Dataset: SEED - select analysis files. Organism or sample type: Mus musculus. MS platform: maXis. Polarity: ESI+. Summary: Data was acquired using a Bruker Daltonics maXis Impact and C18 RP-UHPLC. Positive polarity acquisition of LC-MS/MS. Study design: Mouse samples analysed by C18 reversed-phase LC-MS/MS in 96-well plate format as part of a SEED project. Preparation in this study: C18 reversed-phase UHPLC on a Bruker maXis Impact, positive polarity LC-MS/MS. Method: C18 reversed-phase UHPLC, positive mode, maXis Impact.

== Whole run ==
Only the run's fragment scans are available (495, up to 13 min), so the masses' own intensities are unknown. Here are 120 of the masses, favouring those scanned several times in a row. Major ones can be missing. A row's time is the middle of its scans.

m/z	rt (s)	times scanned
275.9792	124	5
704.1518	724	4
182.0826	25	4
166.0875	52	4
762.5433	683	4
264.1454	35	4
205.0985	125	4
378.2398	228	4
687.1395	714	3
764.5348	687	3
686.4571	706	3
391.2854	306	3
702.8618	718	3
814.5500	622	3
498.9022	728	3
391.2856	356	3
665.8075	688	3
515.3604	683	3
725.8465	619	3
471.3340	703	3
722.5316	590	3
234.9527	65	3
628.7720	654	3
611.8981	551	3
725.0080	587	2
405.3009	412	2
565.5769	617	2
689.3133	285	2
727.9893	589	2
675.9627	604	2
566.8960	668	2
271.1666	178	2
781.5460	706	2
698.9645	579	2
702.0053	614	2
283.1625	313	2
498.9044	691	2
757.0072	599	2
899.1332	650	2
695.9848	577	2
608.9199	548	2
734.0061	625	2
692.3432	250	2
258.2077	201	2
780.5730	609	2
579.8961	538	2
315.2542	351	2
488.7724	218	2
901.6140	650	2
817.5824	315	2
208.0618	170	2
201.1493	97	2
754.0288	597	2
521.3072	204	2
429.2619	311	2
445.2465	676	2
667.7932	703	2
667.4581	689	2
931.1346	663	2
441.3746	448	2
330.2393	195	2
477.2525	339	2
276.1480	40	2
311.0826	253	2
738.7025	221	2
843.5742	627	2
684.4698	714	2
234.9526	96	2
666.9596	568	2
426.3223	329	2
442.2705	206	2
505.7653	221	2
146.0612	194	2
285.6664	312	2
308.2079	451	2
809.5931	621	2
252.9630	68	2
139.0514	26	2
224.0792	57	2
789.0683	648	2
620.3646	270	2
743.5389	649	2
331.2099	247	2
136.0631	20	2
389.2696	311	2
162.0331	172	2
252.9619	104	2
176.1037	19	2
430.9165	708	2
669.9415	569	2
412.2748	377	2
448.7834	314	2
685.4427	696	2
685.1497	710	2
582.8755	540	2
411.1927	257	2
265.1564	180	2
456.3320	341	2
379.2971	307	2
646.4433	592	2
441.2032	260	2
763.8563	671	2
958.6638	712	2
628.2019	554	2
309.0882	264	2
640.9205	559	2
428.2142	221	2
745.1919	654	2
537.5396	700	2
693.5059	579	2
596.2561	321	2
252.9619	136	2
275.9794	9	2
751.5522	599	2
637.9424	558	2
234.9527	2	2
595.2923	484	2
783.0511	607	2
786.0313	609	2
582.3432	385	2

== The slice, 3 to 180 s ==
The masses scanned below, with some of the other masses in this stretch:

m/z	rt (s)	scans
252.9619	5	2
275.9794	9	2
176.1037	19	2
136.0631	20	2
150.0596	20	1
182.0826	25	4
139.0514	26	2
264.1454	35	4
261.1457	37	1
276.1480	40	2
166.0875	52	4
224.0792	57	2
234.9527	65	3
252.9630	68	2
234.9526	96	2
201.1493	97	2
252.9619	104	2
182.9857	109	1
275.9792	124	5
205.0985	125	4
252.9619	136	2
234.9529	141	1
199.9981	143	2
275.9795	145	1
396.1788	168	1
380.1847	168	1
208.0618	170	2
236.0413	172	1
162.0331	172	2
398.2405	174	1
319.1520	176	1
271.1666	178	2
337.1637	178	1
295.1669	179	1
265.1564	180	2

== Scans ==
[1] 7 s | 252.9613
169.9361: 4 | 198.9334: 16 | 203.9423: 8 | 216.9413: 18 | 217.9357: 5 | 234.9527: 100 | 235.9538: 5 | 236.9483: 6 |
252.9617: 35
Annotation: Reads as inorganic or metal-containing ion.

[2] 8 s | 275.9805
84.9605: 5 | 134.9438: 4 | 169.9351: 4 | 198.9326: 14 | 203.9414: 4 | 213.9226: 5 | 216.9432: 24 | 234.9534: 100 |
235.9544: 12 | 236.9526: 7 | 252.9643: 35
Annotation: Reads as inorganic or metal-containing ion.

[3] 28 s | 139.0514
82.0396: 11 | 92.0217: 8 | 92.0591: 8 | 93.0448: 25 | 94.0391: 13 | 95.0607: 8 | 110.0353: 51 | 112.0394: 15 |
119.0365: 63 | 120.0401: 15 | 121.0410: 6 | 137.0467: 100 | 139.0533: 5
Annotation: Likely Urocanic acid, O=C(O)C=Cc1cnc[nH]1 (C6H6N2O2, [M+H]+). Much of the strong signal is not assigned to this ion.

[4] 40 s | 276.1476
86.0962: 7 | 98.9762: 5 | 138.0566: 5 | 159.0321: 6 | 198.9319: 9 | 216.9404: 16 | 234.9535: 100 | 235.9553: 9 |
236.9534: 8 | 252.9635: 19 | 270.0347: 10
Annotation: Reads as inorganic or metal-containing ion.

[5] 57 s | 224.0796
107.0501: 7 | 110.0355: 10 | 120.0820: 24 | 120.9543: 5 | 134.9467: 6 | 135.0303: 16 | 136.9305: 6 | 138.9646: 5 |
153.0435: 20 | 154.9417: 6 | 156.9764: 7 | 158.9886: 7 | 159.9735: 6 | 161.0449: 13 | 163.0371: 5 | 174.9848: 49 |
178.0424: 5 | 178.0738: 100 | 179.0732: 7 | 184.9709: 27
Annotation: Precursor loses CH2O2 to 178.0738. By mass alone: 120.0820 C8H10N+.

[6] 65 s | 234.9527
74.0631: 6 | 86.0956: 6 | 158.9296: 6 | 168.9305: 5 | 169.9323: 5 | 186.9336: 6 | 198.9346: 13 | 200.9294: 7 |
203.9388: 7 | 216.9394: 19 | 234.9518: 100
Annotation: Reads as inorganic or metal-containing ion.

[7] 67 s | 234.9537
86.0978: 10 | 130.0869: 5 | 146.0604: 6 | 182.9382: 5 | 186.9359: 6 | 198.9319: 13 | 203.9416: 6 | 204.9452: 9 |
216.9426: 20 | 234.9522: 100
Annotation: Reads as inorganic or metal-containing ion.

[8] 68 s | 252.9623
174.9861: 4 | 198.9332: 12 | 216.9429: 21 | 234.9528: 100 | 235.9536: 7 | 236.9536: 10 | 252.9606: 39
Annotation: Reads as inorganic or metal-containing ion.

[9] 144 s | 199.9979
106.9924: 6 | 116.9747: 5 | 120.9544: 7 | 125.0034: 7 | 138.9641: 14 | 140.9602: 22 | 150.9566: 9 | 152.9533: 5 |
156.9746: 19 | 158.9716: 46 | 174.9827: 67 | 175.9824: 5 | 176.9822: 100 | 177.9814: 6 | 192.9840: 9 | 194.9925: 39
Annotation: Reads as inorganic or metal-containing ion.

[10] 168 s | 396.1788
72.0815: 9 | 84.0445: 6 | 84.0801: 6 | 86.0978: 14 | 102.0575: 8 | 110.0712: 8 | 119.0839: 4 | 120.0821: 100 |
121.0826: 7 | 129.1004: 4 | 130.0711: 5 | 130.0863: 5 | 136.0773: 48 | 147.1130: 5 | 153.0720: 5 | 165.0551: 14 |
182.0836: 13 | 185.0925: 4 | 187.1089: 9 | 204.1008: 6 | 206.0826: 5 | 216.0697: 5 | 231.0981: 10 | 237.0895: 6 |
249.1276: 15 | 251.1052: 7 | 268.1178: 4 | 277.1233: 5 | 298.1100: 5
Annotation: Tentative composition C18H26N3O7+.
Annotated peaks:
  72.0815 C4H10N+
  84.0445 C4H6NO+
  84.0801 C5H10N+
  86.0978 C5H12N+
  110.0712 C5H8N3+
  120.0821 C8H10N+
  130.0863 C6H12NO2+
  136.0773 C8H10NO+
  147.1130 C6H15N2O2+
  153.0720 C12H9+
  165.0551 C9H9O3+
  182.0836 C9H12NO3+
  185.0925 C8H13N2O3+
  187.1089 C8H15N2O3+
  206.0826 C11H12NO3+
  231.0981 C9H15N2O5+
  237.0895 C11H13N2O4+
  251.1052 C12H15N2O4+
  298.1100 C17H16NO4+

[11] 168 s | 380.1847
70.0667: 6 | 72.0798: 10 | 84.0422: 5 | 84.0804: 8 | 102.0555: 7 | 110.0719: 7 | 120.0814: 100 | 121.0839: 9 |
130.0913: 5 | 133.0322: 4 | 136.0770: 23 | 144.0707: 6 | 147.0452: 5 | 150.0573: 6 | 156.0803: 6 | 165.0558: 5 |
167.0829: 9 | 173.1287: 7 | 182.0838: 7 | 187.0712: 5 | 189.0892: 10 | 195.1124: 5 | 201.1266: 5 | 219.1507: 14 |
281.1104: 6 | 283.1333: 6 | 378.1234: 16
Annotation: Likely formula C18H25N3O6 ([M+H]+, ion C18H26N3O6+).
Candidates for C18H25N3O6 [M+H]+, with the chance of each:
  Val-Phe-Asp, CC(C)C(N)C(=O)NC(Cc1ccccc1)C(=O)NC(CC(=O)O)C(=O)O, p=20%
  none of these, p=80%
Annotated peaks:
  70.0667 C4H8N+
  84.0804 C5H10N+
  102.0555 C4H8NO2+
  110.0719 C5H8N3+
  120.0814 C8H10N+
  136.0770 C8H10NO+
  147.0452 C9H7O2+
  150.0573 C8H8NO2+
  165.0558 C9H9O3+
  167.0829 C8H11N2O2+
  173.1287 C8H17N2O2+
  182.0838 C9H12NO3+
  187.0712 C7H11N2O4+
  189.0892 C7H13N2O4+
  219.1507 C13H19N2O+

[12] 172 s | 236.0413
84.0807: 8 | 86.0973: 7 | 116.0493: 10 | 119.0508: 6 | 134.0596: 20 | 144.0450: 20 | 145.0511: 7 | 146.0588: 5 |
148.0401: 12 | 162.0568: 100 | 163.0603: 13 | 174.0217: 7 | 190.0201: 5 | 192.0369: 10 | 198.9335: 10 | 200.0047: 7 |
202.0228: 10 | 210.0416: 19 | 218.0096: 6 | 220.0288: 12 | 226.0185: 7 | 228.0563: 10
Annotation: By mass alone: 84.0807 C5H10N+.

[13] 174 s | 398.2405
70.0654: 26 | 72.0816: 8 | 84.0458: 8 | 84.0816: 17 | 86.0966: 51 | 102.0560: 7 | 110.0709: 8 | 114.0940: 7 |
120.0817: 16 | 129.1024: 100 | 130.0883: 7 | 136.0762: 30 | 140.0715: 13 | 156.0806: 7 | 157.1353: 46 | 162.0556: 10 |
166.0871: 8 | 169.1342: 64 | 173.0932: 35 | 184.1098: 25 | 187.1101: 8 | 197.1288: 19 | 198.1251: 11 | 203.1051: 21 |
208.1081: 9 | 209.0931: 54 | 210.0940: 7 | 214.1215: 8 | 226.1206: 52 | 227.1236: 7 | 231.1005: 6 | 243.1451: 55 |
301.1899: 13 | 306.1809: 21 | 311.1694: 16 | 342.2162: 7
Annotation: By mass alone: 130.0883 C6H12NO2+, 120.0817 C8H10N+, 102.0560 C4H8NO2+, 86.0966 C5H12N+, 84.0816 C5H10N+, 84.0458 C4H6NO+, 72.0816 C4H10N+, 70.0654 C4H8N+.

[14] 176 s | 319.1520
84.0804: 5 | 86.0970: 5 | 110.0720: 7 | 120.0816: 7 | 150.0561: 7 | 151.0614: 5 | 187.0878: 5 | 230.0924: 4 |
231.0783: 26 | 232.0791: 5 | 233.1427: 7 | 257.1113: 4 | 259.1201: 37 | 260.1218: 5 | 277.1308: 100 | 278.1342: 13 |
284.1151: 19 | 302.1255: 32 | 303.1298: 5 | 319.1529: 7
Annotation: Tentative composition C14H19N6O3+.
Annotated peaks:
  84.0804 C5H10N+
  86.0970 C5H12N+
  110.0720 C5H8N3+
  120.0816 C8H10N+
  150.0561 C8H8NO2+
  151.0614 C6H7N4O+
  187.0878 C11H11N2O+
  231.0783 C12H11N2O3+
  233.1427 C12H17N4O+
  259.1201 C13H15N4O2+
  277.1308 C13H17N4O3+
  284.1151 C14H14N5O2+
  302.1255 C14H16N5O3+
  319.1529 precursor

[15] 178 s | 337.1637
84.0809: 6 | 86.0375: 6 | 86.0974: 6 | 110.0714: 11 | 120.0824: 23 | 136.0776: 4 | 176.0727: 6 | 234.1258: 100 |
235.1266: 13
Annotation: Tentative composition C14H21N6O4+. This ion alone may not settle the call.
Annotated peaks:
  84.0809 C5H10N+
  86.0974 C5H12N+
  110.0714 C5H8N3+
  120.0824 C8H10N+
  136.0776 C8H10NO+
  176.0727 C10H10NO2+
  234.1258 C12H16N3O2+

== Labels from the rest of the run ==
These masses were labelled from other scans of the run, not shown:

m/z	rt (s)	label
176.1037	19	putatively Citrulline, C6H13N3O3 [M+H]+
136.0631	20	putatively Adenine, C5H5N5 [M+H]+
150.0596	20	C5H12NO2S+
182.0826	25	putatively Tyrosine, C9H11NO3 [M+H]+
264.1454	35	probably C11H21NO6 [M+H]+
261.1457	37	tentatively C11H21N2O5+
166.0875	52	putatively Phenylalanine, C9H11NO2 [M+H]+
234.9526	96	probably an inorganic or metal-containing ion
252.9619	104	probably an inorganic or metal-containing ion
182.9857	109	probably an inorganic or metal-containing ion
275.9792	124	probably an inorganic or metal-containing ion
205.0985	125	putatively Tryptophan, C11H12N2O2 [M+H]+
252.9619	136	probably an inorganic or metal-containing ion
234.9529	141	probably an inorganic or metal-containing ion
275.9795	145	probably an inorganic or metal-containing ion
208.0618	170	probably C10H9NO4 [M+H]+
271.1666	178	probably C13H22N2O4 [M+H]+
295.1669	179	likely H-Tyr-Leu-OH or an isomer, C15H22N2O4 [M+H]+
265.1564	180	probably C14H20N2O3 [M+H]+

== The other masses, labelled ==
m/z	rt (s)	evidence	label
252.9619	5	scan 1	probably an inorganic or metal-containing ion
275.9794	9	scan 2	probably an inorganic or metal-containing ion
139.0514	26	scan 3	likely Urocanic acid, C6H6N2O2 [M+H]+ (the spectrum may be mixed)
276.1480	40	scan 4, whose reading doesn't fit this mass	no label
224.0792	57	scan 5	no label
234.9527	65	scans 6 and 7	probably an inorganic or metal-containing ion
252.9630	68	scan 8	probably an inorganic or metal-containing ion
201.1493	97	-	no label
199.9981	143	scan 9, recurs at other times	probably an inorganic or metal-containing ion (perhaps background, or a peak's tail)
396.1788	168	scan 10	tentatively C18H26N3O7+
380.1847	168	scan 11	probably C18H25N3O6 [M+H]+
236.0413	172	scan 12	no label
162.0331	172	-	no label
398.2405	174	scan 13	no label
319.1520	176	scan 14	tentatively C14H19N6O3+
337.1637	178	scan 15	tentatively C14H21N6O4+